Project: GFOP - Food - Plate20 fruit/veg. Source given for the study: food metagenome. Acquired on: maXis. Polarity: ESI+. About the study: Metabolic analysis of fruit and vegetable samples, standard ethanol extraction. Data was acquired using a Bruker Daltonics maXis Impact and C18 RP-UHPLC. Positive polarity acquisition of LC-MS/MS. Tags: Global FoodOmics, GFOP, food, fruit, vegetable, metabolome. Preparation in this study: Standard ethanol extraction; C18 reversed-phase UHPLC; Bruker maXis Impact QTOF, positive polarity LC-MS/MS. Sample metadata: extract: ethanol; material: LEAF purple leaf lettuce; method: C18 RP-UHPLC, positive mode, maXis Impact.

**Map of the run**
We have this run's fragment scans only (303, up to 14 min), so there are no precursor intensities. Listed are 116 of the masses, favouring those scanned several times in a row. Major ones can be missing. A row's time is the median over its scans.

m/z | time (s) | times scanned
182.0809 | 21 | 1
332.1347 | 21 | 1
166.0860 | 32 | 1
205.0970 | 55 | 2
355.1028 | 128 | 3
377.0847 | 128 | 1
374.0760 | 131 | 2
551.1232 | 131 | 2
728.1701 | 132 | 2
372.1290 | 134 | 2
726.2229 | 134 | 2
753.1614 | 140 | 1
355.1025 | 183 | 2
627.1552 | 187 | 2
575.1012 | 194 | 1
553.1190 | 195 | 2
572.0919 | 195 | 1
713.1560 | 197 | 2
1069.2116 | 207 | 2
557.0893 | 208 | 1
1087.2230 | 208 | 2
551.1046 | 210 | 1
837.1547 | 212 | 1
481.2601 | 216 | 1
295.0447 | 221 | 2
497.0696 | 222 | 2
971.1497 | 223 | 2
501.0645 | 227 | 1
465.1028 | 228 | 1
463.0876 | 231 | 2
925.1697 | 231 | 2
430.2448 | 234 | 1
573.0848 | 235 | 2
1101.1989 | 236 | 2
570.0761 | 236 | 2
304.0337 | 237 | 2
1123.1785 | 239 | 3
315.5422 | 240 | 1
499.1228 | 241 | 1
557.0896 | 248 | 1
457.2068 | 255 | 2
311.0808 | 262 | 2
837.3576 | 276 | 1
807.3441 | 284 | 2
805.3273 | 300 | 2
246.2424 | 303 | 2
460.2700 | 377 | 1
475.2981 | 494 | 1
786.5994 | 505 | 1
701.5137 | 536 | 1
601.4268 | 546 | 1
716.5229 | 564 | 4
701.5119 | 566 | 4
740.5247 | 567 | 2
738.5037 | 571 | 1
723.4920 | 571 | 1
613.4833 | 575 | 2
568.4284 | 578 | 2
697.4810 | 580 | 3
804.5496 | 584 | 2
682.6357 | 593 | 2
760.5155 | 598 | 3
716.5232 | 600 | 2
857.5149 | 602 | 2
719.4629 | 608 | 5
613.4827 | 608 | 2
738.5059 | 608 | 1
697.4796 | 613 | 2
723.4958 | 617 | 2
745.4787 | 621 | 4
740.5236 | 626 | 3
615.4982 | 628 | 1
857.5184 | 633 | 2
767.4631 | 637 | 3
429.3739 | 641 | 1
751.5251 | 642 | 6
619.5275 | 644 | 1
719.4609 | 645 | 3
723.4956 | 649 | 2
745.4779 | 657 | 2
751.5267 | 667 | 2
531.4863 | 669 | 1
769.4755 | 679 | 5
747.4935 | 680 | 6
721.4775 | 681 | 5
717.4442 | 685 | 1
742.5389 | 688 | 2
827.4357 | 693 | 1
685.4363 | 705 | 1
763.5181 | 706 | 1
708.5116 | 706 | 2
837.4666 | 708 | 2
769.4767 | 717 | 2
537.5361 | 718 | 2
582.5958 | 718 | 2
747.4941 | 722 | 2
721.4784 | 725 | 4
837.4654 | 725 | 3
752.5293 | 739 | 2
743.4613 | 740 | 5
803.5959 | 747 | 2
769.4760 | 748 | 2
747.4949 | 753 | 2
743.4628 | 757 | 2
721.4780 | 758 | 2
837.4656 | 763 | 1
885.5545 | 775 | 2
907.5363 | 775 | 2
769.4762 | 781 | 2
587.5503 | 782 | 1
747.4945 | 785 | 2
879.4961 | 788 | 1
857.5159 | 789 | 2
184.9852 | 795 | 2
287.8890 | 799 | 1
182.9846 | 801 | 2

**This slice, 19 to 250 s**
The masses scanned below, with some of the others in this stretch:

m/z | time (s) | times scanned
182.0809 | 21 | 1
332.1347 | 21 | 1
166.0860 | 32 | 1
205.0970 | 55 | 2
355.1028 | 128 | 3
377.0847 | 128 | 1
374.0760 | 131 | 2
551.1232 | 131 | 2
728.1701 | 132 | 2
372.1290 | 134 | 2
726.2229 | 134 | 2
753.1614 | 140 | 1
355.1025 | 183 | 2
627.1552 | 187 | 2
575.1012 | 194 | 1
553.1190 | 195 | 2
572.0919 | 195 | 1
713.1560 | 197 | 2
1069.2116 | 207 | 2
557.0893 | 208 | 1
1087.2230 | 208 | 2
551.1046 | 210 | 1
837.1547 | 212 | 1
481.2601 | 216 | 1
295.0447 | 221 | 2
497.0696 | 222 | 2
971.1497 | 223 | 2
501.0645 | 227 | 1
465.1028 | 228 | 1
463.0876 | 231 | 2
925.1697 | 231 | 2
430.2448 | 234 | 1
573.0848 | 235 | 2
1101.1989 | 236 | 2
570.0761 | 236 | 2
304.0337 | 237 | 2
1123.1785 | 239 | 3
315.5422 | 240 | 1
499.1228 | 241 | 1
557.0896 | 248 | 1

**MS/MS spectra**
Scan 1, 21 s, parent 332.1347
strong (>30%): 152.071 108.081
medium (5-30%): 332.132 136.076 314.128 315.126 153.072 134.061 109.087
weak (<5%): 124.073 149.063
Tentatively Pyridoxine + O-Hex, Cc1ncc(COC2OC(CO)C(O)C(O)C2O)c(CO)c1O or a related isomer (C14H21NO8, [M+H]+). Estimated probability 0.66. Likely class: Pyridines and derivatives.
Fragment ions: 108.081 C7H10N+ | 136.076 C8H10NO+ | 152.071 C8H10NO2+ | 332.132 precursor
Ranked candidates for C14H21NO8 [M+H]+: Pyridoxine + O-Hex, Cc1ncc(COC2OC(CO)C(O)C(O)C2O)c(CO)c1O 24% | Cc1ncc(COCC2OC(O)C(O)C(O)C2O)c(CO)c1O 6% | Cc1ncc(COC2(CO)OC(CO)C(O)C2O)c(CO)c1O 4% | other 66%

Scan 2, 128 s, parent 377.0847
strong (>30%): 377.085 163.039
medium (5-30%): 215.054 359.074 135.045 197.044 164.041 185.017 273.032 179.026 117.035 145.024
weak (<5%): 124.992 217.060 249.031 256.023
[M+Na]+ of C16H18O9; best candidate, uncertain: Chlorogenic Acid, O=C(C=Cc1ccc(O)c(O)c1)OC1CC(O)(C(=O)O)CC(O)C1O. Estimated probability 0.55.
Fragment ions: 163.039 C9H7O3+ | 197.044 C9H9O5+ | 215.054 C9H11O6+ | 359.074 C16H16NaO8+ loss of H2O | 377.085 precursor
Ranked candidates for C16H18O9 [M+Na]+: Chlorogenic Acid, O=C(C=Cc1ccc(O)c(O)c1)OC1CC(O)(C(=O)O)CC(O)C1O 55% | Cryptochlorogenic acid, O=C(C=Cc1ccc(O)c(O)c1)OC1C(O)CC(O)(C(=O)O)CC1O 13% | 1-Caffeoylquinic acid, O=C(C=Cc1ccc(O)c(O)c1)OC1(C(=O)O)CC(O)C(O)C(O)C1 5% | other 27%

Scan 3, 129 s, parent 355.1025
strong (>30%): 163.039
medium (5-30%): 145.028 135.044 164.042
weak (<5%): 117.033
Elutes with scan 2, and the two masses fit one molecule, C16H18O9, as [M+Na]+ there and [M+H]+ here. [M+H]+, C16H18O9, O=C(C=Cc1ccc(O)c(O)c1)OC1CC(O)(C(=O)O)CC(O)C1O, Chlorogenic Acid [level 2] Alternative with the same formula: Cryptochlorogenic acid (O=C(C=Cc1ccc(O)c(O)c1)OC1C(O)CC(O)(C(=O)O)CC1O). Belongs to Organic oxygen compounds > Organooxygen compounds.
Fragment ions: 117.033 C8H5O+ | 135.044 C8H7O2+ | 145.028 C9H5O2+ | 163.039 C9H7O3+

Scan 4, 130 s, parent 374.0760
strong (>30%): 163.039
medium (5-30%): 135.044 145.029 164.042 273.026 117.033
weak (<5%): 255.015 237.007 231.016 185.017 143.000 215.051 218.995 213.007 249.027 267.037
No annotation.

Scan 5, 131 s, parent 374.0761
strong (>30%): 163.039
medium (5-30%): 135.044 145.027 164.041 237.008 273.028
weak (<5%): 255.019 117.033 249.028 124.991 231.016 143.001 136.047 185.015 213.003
No confident match or formula.

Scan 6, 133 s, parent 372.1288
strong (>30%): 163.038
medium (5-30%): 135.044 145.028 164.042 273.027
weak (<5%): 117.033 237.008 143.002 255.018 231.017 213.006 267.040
Putatively Chlorogenic Acid (C16H18O9, [M+NH4]+): O=C(C=Cc1ccc(O)c(O)c1)OC1CC(O)(C(=O)O)CC(O)C1O A positional isomer or stereoisomer could give the same spectrum. Compound class: Organic oxygen compounds / Organooxygen compounds.
Fragment ions: 117.033 C8H5O+ | 135.044 C8H7O2+ (piece *C=Cc1ccc(O)c(O)c1) | 145.028 C9H5O2+ | 163.038 C9H7O3+ caffeoyl acylium

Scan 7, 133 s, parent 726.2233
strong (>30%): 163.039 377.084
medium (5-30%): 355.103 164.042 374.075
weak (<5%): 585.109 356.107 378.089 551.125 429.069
Appears at about the same time as scan 6, and together they fit one molecule, C16H18O9, as [M+NH4]+ there and [2M+NH4]+ here. [2M+NH4]+ of C16H18O9; best candidate, uncertain: Chlorogenic Acid, O=C(C=Cc1ccc(O)c(O)c1)OC1CC(O)(C(=O)O)CC(O)C1O. This ion alone may not settle the call. Estimated probability 0.57.
Fragment ions: 163.039 C9H7O3+ | 355.103 C16H19O9+ | 585.109 C24H25O17+

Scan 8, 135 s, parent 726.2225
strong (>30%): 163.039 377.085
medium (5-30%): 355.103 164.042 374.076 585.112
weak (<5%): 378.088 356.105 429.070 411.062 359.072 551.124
Elutes with scan 6, and the two masses fit one molecule, C16H18O9, as [M+NH4]+ there and [2M+NH4]+ here. Tentatively Chlorogenic Acid, O=C(C=Cc1ccc(O)c(O)c1)OC1CC(O)(C(=O)O)CC(O)C1O or a related isomer (C16H18O9, [2M+NH4]+). This ion alone may not settle the call. Estimated probability 0.58.
Fragment ions: 163.039 C9H7O3+ | 355.103 C16H19O9+ | 377.085 C18H17O9+

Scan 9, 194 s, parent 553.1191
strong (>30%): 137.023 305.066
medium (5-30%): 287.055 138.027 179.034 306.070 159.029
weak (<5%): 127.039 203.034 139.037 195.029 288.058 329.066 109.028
Ion C24H25O15+, likely [M+H]+ of C24H24O15; structure open. Estimated probability 0.98.
Fragment ions: 127.039 C6H7O3+ | 137.023 C7H5O3+ | 159.029 C6H7O5+ | 179.034 C9H7O4+ | 287.055 C15H11O6+ | 305.066 C15H13O7+
Ranked candidates for C24H24O15 [M+H]+: O=C(O)CC(=O)OCC1OC(OC2=C(c3cc(O)c(O)c(O)c3)OC3C=C(O)C=C(O)C3=C2)C(O)C(O)C1O 11% | O=C(CC(=O)OC1OC(CO)C(O)C(O)C1O)OC1=C(c2ccc(O)c(O)c2)OC2C=C(O)C=C(O)C2C1=O 3% | other 86%

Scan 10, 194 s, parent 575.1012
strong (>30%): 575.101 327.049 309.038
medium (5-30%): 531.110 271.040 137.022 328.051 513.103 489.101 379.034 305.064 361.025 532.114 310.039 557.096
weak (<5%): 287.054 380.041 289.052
Appears at about the same time as scan 9, and the two masses fit one molecule, C24H24O15, as [M+H]+ there and [M+Na]+ here. That would make the ion C24H24NaO15+.
Fragment ions: 137.022 C7H5O3+ | 287.054 C15H11O6+ | 305.064 C13H14NaO7+ | 309.038 C17H9O6+ | 327.049 C17H11O7+ | 361.025 C9H13O15+ | 489.101 C21H22NaO12+ loss of C3H2O3 | 531.110 C23H24NaO13+ loss of CO2 | 575.101 precursor

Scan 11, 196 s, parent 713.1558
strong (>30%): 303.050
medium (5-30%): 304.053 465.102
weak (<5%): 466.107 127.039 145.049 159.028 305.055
Tentatively O=C(O)CC(=O)OCC1OC(Oc2c(-c3ccc(OC4OC(CO)C(O)C(O)C4O)c(O)c3)oc3cc(O)cc(O)c3c2=O)C(O)C(O)C1O or a related isomer (C30H32O20, [M+H]+). Estimated probability 0.53. Likely class: Flavonoids.
Fragment ions: 303.050 C15H11O7+ | 465.102 C21H21O12+
Ranked candidates for C30H32O20 [M+H]+: O=C(O)CC(=O)OCC1OC(Oc2c(-c3ccc(OC4OC(CO)C(O)C(O)C4O)c(O)c3)oc3cc(O)cc(O)c3c2=O)C(O)C(O)C1O 13% | other 87%

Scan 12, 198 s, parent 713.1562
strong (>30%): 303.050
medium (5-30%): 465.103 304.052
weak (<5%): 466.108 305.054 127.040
Tentatively O=C(O)CC(=O)OCC1OC(Oc2c(-c3ccc(OC4OC(CO)C(O)C(O)C4O)c(O)c3)oc3cc(O)cc(O)c3c2=O)C(O)C(O)C1O or a related isomer (C30H32O20, [M+H]+). Estimated probability 0.53. Likely class: Flavonoids.
Fragment ions: 303.050 C15H11O7+ | 465.103 C21H21O12+
Ranked candidates for C30H32O20 [M+H]+: O=C(O)CC(=O)OCC1OC(Oc2c(-c3ccc(OC4OC(CO)C(O)C(O)C4O)c(O)c3)oc3cc(O)cc(O)c3c2=O)C(O)C(O)C1O 13% | other 87%

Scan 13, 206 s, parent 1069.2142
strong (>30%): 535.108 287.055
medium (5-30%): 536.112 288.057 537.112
Composition C48H45O28+; not identified further. Some main peaks are unassigned, so the spectrum may be mixed.

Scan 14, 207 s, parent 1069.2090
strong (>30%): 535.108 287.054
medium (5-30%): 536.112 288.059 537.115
Composition C48H45O28+; not identified further. Some main peaks are unassigned, so the spectrum may be mixed.

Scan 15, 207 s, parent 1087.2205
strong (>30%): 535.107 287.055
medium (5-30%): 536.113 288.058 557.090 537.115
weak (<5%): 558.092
Best ion formula, uncertain: C48H47O29+. This ion alone may not settle the call. Some main peaks are unassigned, so the spectrum may be mixed.

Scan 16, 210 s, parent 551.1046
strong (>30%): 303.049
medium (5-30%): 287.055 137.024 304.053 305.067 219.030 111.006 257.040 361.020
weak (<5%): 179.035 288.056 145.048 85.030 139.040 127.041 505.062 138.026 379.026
Composition C24H23O15+; not identified further. Estimated probability 0.98. Likely class: Flavonoids.
Fragment ions: 137.024 C7H5O3+ | 287.055 C15H11O6+ | 303.049 C15H11O7+

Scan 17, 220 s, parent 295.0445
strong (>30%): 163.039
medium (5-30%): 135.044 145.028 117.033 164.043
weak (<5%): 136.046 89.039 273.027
Composition C13H11O8+; not identified further. Estimated probability 1.00. Likely class: Cinnamic acids and derivatives.
Fragment ions: 117.033 C8H5O+ | 135.044 C8H7O2+ | 145.028 C9H5O2+ | 163.039 C9H7O3+

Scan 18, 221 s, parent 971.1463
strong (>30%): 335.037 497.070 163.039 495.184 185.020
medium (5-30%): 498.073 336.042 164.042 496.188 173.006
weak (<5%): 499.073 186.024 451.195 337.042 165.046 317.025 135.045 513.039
Composition C44H36NaO24+; not identified further. Estimated probability 1.00. Likely class: Carboxylic acids and derivatives.
Fragment ions: 163.039 C9H7O3+ | 173.006 C4H6NaO6+ | 185.020 C9H6NaO3+ | 335.037 C13H12NaO9+

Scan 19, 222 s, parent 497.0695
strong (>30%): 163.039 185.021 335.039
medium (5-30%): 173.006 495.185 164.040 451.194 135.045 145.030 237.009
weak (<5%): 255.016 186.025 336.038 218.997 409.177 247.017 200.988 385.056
C22H18O12, seen as [M+Na]+; assigned to Chicoric acid, O=C(C=Cc1ccc(O)c(O)c1)OC(C(=O)O)C(OC(=O)C=Cc1ccc(O)c(O)c1)C(=O)O. Estimated probability 0.91. Likely class: Carboxylic acids and derivatives.
Fragment ions: 163.039 C9H7O3+ caffeoyl acylium | 173.006 C4H6NaO6+ | 185.021 C9H6NaO3+ | 335.039 C15H11O9+
Ranked candidates for C22H18O12 [M+Na]+: Chicoric acid, O=C(C=Cc1ccc(O)c(O)c1)OC(C(=O)O)C(OC(=O)C=Cc1ccc(O)c(O)c1)C(=O)O 91% | other 9%

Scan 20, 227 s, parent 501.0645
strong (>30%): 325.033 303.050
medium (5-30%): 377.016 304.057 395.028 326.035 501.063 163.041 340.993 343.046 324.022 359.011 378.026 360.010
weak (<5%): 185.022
Tentatively Quercetin-3-O-glucuronide, O=C(O)C1OC(Oc2c(-c3ccc(O)c(O)c3)oc3cc(O)cc(O)c3c2=O)C(O)C(O)C1O or a related isomer (C21H18O13, [M+Na]+). Estimated probability 0.62. Likely class: Flavonoids.
Fragment ions: 303.050 C15H11O7+ | 304.057 C15H12O7+• | 325.033 C17H9O7+ | 343.046 C17H11O8+ | 501.063 precursor
Ranked candidates for C21H18O13 [M+Na]+: Quercetin-3-O-glucuronide, O=C(O)C1OC(Oc2c(-c3ccc(O)c(O)c3)oc3cc(O)cc(O)c3c2=O)C(O)C(O)C1O 30% | Hypolaetin 8-glucuronide, O=C(O)C1OC(Oc2c(O)cc(O)c3c(=O)cc(-c4ccc(O)c(O)c4)oc23)C(O)C(O)C1O 7% | O=C(O)C1OC(Oc2cc3oc(-c4ccc(O)c(O)c4)cc(=O)c3c(O)c2O)C(O)C(O)C1O 5% | other 58%

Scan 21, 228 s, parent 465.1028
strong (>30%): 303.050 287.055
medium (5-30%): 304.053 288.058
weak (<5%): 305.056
Composition C21H21O12+; not identified further. Estimated probability 1.00. Likely class: Flavonoids.
Fragment ions: 287.055 C15H11O6+ | 303.050 C15H11O7+

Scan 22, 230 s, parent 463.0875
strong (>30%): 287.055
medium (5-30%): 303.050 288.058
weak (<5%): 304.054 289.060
Composition C21H19O12+; not identified further. Estimated probability 0.99. Likely class: Flavonoids.
Fragment ions: 287.055 C15H11O6+ | 303.050 C15H11O7+
Ranked candidates: O=C(O)C1OC(Oc2cc3c(O)cc(O)cc3[o+]c2-c2ccc(O)c(O)c2)C(O)C(O)C1O as [M]+ 10% | O=C(O)C1OC(Oc2cc(O)c3cc(O)c(-c4ccc(O)c(O)c4)[o+]c3c2)C(O)C(O)C1O as [M]+ 5% | Luteolin 7-glucuronide, O=C(O)C1OC(Oc2cc(O)c3c(=O)cc(-c4ccc(O)c(O)c4)oc3c2)C(O)C(O)C1O as [M+H]+ 4% | other 81%

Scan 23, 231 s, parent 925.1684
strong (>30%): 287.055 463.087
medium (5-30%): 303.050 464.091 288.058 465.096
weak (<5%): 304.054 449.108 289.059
Composition C42H37O24+; not identified further. Estimated probability 0.98. Likely class: Flavonoids.
Fragment ions: 287.055 C15H11O6+ | 303.050 C15H11O7+ | 463.087 C21H19O12+

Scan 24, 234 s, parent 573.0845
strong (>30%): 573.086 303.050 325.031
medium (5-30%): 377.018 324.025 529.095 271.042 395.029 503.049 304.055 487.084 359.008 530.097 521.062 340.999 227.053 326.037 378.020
Likely Quercetin 3-O-malonylglucoside, O=C(O)CC(=O)OCC1OC(Oc2c(-c3ccc(O)c(O)c3)oc3cc(O)cc(O)c3c2=O)C(O)C(O)C1O or a close isomer (C24H22O15, [M+Na]+). Estimated probability 0.88. Likely class: Flavonoids.
Fragment ions: 227.053 C8H12NaO6+ | 271.042 C9H12NaO8+ | 303.050 C15H11O7+ | 325.031 C15H10NaO7+ | 340.999 C9H9O14+ | 359.008 C9H11O15+ | 487.084 C21H20NaO12+ loss of C3H2O3 | 529.095 C23H22NaO13+ loss of CO2 | 573.086 precursor

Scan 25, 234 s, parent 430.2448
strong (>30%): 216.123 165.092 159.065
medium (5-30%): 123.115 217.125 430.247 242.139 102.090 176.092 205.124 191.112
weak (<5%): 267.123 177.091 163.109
[M+H]+ of C21H35NO8, probably COC(=O)CCC(=O)OCCN1C(C)(C)CC(OC(=O)CCC(=O)OC)CC1(C)C. Estimated probability 0.75.
Fragment ions: 159.065 C7H11O4+ (piece *CCOC(=O)CCC(=O)OC) | 165.092 C10H13O2+ | 176.092 C7H14NO4+ | 177.091 C11H13O2+ | 216.123 C10H18NO4+ | 242.139 C12H20NO4+ | 267.123 C14H19O5+ | 430.247 precursor
Ranked candidates for C21H35NO8 [M+H]+: COC(=O)CCC(=O)OCCN1C(C)(C)CC(OC(=O)CCC(=O)OC)CC1(C)C 75% | other 25%

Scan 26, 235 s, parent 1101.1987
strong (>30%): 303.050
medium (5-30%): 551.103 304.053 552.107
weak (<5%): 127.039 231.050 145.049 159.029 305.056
Elutes with scan 24, and together they fit one molecule, C24H22O15, as [M+Na]+ there and [2M+H]+ here. That would make the ion C48H45O30+.
Fragment ions: 127.039 C6H7O3+ | 303.050 C15H11O7+

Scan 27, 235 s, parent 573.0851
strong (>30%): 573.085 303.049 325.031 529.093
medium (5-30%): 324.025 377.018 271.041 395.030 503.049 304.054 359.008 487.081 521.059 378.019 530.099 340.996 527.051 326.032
Likely Quercetin 3-O-malonylglucoside, O=C(O)CC(=O)OCC1OC(Oc2c(-c3ccc(O)c(O)c3)oc3cc(O)cc(O)c3c2=O)C(O)C(O)C1O or a close isomer (C24H22O15, [M+Na]+). Estimated probability 0.88. Likely class: Flavonoids.
Fragment ions: 303.049 C15H11O7+ | 324.025 C15H9NaO7+• | 325.031 C15H10NaO7+ | 359.008 C9H11O15+ | 529.093 C23H22NaO13+ loss of CO2 | 573.085 precursor

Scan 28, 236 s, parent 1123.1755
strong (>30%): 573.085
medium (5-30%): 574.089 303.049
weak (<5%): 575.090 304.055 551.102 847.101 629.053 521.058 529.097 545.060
Appears at about the same time as scan 24, and the two masses fit one molecule, C24H22O15, as [M+Na]+ there and [2M+Na]+ here. That would make the ion C48H44NaO30+.

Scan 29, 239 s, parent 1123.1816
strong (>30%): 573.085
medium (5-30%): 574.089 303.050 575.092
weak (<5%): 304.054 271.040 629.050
Appears at about the same time as scan 24, and together they fit one molecule, C24H22O15, as [M+Na]+ there and [2M+Na]+ here. The ion is then C48H44NaO30+.

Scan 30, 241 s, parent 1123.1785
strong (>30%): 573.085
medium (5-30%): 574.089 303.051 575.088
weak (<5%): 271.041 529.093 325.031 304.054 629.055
Comes out with scan 24, and together they fit one molecule, C24H22O15, as [M+Na]+ there and [2M+Na]+ here. So this ion is probably C48H44NaO30+.

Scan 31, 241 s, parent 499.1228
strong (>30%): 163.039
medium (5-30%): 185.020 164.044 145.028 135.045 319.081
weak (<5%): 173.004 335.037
[M+H-H2O]+ of C25H24O12; best candidate, uncertain: Isochlorogenic acid A, O=C(C=Cc1ccc(O)c(O)c1)OC1CC(O)(C(=O)O)CC(OC(=O)C=Cc2ccc(O)c(O)c2)C1O. Estimated probability 0.63. Likely class: Organooxygen compounds.
Fragment ions: 145.028 C9H5O2+ | 163.039 C9H7O3+ | 319.081 C16H15O7+
Ranked candidates: Isochlorogenic acid A, O=C(C=Cc1ccc(O)c(O)c1)OC1CC(O)(C(=O)O)CC(OC(=O)C=Cc2ccc(O)c(O)c2)C1O as [M+H-H2O]+ 63% | 3,4-di-O-caffeoylquinic acid, O=C(C=Cc1ccc(O)c(O)c1)OC1CC(O)(C(=O)O)CC(O)C1OC(=O)C=Cc1ccc(O)c(O)c1 as [M+H-H2O]+ 6% | Cynarin, O=C(C=Cc1ccc(O)c(O)c1)OC1CC(OC(=O)C=Cc2ccc(O)c(O)c2)(C(=O)O)CC(O)C1O as [M+H-H2O]+ 6% | 3,4-Dicaffeoyl-1,5-quinolactone, O=C(C=Cc1ccc(O)c(O)c1)OC1CC2(O)CC(OC2=O)C1OC(=O)C=Cc1ccc(O)c(O)c1 as [M+H]+ 5% | other 20%

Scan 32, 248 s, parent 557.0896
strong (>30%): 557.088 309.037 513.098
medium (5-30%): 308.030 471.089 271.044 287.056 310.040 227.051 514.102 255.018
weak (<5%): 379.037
Level 3: related to the [M+Na]+ ion of Quercetin 3-O-malonylglucoside, O=C(O)CC(=O)OCC1OC(Oc2c(-c3ccc(O)c(O)c3)oc3cc(O)cc(O)c3c2=O)C(O)C(O)C1O, with -O (-15.9949 Da). 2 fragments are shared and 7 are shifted. Likely C24H22O14, observed as [M+Na]+. Suggests one oxygen fewer (a deoxy form). Treat the relationship as a lead only.
Fragment ions: 271.044 C11H11O8+ | 309.037 C15H10NaO6+ | 471.089 C21H20NaO11+ loss of C3H2O3 | 513.098 C23H22NaO12+ loss of CO2 | 557.088 precursor

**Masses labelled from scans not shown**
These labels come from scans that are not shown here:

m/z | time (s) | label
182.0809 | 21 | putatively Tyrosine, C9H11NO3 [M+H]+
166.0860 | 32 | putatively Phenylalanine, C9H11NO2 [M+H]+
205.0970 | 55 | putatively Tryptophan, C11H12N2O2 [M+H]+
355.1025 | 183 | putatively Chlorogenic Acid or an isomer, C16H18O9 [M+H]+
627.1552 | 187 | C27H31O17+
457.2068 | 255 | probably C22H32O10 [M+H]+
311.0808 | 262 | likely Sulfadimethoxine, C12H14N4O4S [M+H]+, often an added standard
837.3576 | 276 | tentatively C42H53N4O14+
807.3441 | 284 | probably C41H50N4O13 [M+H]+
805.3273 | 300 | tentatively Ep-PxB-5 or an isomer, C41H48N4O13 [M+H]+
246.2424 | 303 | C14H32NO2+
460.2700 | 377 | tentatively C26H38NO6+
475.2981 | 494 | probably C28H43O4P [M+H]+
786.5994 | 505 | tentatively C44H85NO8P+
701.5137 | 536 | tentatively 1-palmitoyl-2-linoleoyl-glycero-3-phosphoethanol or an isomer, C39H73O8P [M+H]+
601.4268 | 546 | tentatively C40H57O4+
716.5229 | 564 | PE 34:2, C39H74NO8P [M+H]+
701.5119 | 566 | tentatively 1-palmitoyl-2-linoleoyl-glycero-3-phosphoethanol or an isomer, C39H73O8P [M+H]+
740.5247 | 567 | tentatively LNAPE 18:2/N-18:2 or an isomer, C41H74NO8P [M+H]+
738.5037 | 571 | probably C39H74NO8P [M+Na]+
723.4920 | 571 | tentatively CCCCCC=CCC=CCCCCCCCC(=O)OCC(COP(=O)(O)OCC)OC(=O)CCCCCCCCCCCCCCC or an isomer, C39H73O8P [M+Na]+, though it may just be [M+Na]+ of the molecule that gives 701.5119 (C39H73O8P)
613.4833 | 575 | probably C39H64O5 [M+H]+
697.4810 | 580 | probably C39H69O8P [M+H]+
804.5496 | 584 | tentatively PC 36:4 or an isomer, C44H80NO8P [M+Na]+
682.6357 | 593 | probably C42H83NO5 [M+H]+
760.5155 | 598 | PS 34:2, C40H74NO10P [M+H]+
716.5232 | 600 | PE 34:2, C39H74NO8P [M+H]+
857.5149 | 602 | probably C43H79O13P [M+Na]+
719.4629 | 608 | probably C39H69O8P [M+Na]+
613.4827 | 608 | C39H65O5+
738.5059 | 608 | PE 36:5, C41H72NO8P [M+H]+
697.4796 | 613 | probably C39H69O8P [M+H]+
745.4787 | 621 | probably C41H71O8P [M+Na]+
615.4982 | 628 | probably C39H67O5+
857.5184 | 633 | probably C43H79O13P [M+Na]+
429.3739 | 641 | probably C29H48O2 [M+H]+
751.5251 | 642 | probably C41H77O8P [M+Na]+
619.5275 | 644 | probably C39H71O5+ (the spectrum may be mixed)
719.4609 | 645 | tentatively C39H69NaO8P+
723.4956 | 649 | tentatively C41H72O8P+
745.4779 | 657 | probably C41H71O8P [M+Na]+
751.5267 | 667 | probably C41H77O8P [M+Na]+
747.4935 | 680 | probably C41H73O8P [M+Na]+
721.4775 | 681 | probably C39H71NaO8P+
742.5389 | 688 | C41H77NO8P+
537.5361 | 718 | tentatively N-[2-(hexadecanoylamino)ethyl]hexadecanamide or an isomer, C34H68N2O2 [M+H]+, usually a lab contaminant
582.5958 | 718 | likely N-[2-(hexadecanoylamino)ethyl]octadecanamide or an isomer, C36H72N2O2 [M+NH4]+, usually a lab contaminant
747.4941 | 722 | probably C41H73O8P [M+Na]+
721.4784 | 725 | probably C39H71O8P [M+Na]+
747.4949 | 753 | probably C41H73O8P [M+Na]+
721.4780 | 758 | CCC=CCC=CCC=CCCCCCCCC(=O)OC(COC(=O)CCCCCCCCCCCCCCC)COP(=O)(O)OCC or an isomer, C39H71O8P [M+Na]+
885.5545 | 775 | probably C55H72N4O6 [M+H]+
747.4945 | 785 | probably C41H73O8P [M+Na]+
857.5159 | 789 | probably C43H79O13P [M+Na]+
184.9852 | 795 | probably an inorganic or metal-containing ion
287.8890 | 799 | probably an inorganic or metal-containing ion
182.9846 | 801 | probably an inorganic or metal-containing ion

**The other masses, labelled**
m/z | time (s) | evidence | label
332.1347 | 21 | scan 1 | tentatively Pyridoxine + O-Hex or an isomer, C14H21NO8 [M+H]+
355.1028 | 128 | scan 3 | putatively Chlorogenic Acid or an isomer, C16H18O9 [M+H]+
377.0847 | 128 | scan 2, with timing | probably [M+Na]+ of the molecule that gives 355.1028 (putatively Chlorogenic Acid or an isomer)
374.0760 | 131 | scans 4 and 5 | unknown
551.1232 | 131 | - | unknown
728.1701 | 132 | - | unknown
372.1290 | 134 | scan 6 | putatively Chlorogenic Acid, C16H18O9 [M+NH4]+
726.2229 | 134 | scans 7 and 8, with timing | probably [2M+NH4]+ of the molecule that gives 372.1290 (putatively Chlorogenic Acid)
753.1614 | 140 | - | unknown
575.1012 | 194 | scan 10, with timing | probably [M+Na]+ of the molecule that gives 553.1190 (C24H24O15)
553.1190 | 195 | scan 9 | probably C24H24O15 [M+H]+
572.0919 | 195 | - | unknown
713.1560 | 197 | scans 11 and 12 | tentatively O=C(O)CC(=O)OCC1OC(Oc2c(-c3ccc(OC4OC(CO)C(O)C(O)C4O)c(O)c3)oc3cc(O)cc(O)c3c2=O)C(O)C(O)C1O or an isomer, C30H32O20 [M+H]+
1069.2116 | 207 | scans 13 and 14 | probably C48H45O28+ (the spectrum may be mixed)
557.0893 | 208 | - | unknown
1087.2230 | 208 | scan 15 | tentatively C48H47O29+ (the spectrum may be mixed)
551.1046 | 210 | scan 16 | C24H23O15+
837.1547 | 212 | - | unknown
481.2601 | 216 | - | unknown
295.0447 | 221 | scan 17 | C13H11O8+
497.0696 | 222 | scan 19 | Chicoric acid, C22H18O12 [M+Na]+
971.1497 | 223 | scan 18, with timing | probably [2M+Na]+ of the molecule that gives 497.0696 (Chicoric acid)
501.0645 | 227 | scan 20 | tentatively Quercetin-3-O-glucuronide or an isomer, C21H18O13 [M+Na]+
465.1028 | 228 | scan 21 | C21H21O12+
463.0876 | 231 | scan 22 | C21H19O12+
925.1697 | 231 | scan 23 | C42H37O24+
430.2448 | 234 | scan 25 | likely COC(=O)CCC(=O)OCCN1C(C)(C)CC(OC(=O)CCC(=O)OC)CC1(C)C, C21H35NO8 [M+H]+, usually a lab contaminant
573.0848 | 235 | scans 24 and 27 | likely Quercetin 3-O-malonylglucoside or an isomer, C24H22O15 [M+Na]+
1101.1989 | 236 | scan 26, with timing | probably [2M+H]+ of the molecule that gives 573.0848 (likely Quercetin 3-O-malonylglucoside or an isomer)
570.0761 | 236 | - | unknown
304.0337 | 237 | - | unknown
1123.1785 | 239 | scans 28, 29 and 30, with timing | probably [2M+Na]+ of the molecule that gives 573.0848 (likely Quercetin 3-O-malonylglucoside or an isomer)
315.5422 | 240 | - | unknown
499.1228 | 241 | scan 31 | tentatively Isochlorogenic acid A, C25H24O12 [M+H-H2O]+
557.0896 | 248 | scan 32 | probably C24H22O14 [M+Na]+
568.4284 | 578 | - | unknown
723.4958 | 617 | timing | probably [M+H]+ of the molecule that gives 745.4787 (C41H71O8P)
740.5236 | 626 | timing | probably [M+NH4]+ of the molecule that gives 745.4787 (C41H71O8P)
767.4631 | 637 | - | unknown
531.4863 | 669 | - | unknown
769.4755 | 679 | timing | probably [M+2Na-H]+ of the molecule that gives 747.4935 (C41H73O8P)
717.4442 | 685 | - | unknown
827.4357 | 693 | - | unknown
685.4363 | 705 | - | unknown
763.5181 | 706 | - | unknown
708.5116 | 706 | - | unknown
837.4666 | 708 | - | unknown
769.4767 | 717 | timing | probably [M+2Na-H]+ of the molecule that gives 747.4941 (C41H73O8P)
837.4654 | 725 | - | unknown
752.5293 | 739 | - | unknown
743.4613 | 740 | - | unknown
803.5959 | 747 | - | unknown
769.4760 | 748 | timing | probably [M+2Na-H]+ of the molecule that gives 747.4949 (C41H73O8P)
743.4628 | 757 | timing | probably [M+2Na-H]+ of the molecule that gives 721.4780 (C39H71O8P)
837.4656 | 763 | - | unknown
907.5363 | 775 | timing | probably [M+Na]+ of the molecule that gives 885.5545 (C55H72N4O6)
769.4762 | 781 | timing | probably [M+2Na-H]+ of the molecule that gives 747.4945 (C41H73O8P)
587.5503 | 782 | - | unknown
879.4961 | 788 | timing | probably [M+2Na-H]+ of the molecule that gives 857.5159 (C43H79O13P)

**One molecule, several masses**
- At 128 s, 2 masses probably come from one molecule, putatively Chlorogenic Acid or an isomer (C16H18O9): 355.1028 [M+H]+ and 377.0847 [M+Na]+.
- At 134 s, 2 masses probably come from one molecule, putatively Chlorogenic Acid (C16H18O9): 372.1290 [M+NH4]+ and 726.2229 [2M+NH4]+.
- At 195 s, 2 masses probably come from one molecule, C24H24O15: 553.1190 [M+H]+ and 575.1012 [M+Na]+.
- At 222 s, 2 masses probably come from one molecule, Chicoric acid (C22H18O12): 497.0696 [M+Na]+ and 971.1497 [2M+Na]+.
- At 235 s, 3 masses probably come from one molecule, likely Quercetin 3-O-malonylglucoside or an isomer (C24H22O15): 573.0848 [M+Na]+, 1101.1989 [2M+H]+ and 1123.1785 [2M+Na]+.
- At 621 s, 3 masses probably come from one molecule, C41H71O8P: 745.4787 [M+Na]+, 723.4958 [M+H]+ and 740.5236 [M+NH4]+.
- At 680 s, 2 masses probably come from one molecule, C41H73O8P: 747.4935 [M+Na]+ and 769.4755 [M+2Na-H]+.
- At 722 s, 2 masses probably come from one molecule, C41H73O8P: 747.4941 [M+Na]+ and 769.4767 [M+2Na-H]+.
- At 753 s, 2 masses probably come from one molecule, C41H73O8P: 747.4949 [M+Na]+ and 769.4760 [M+2Na-H]+.
- At 758 s, 2 masses probably come from one molecule, CCC=CCC=CCC=CCCCCCCCC(=O)OC(COC(=O)CCCCCCCCCCCCCCC)COP(=O)(O)OCC or an isomer (C39H71O8P): 721.4780 [M+Na]+ and 743.4628 [M+2Na-H]+.
- At 775 s, 2 masses probably come from one molecule, C55H72N4O6: 885.5545 [M+H]+ and 907.5363 [M+Na]+.
- At 785 s, 2 masses probably come from one molecule, C41H73O8P: 747.4945 [M+Na]+ and 769.4762 [M+2Na-H]+.
- At 789 s, 2 masses probably come from one molecule, C43H79O13P: 857.5159 [M+Na]+ and 879.4961 [M+2Na-H]+.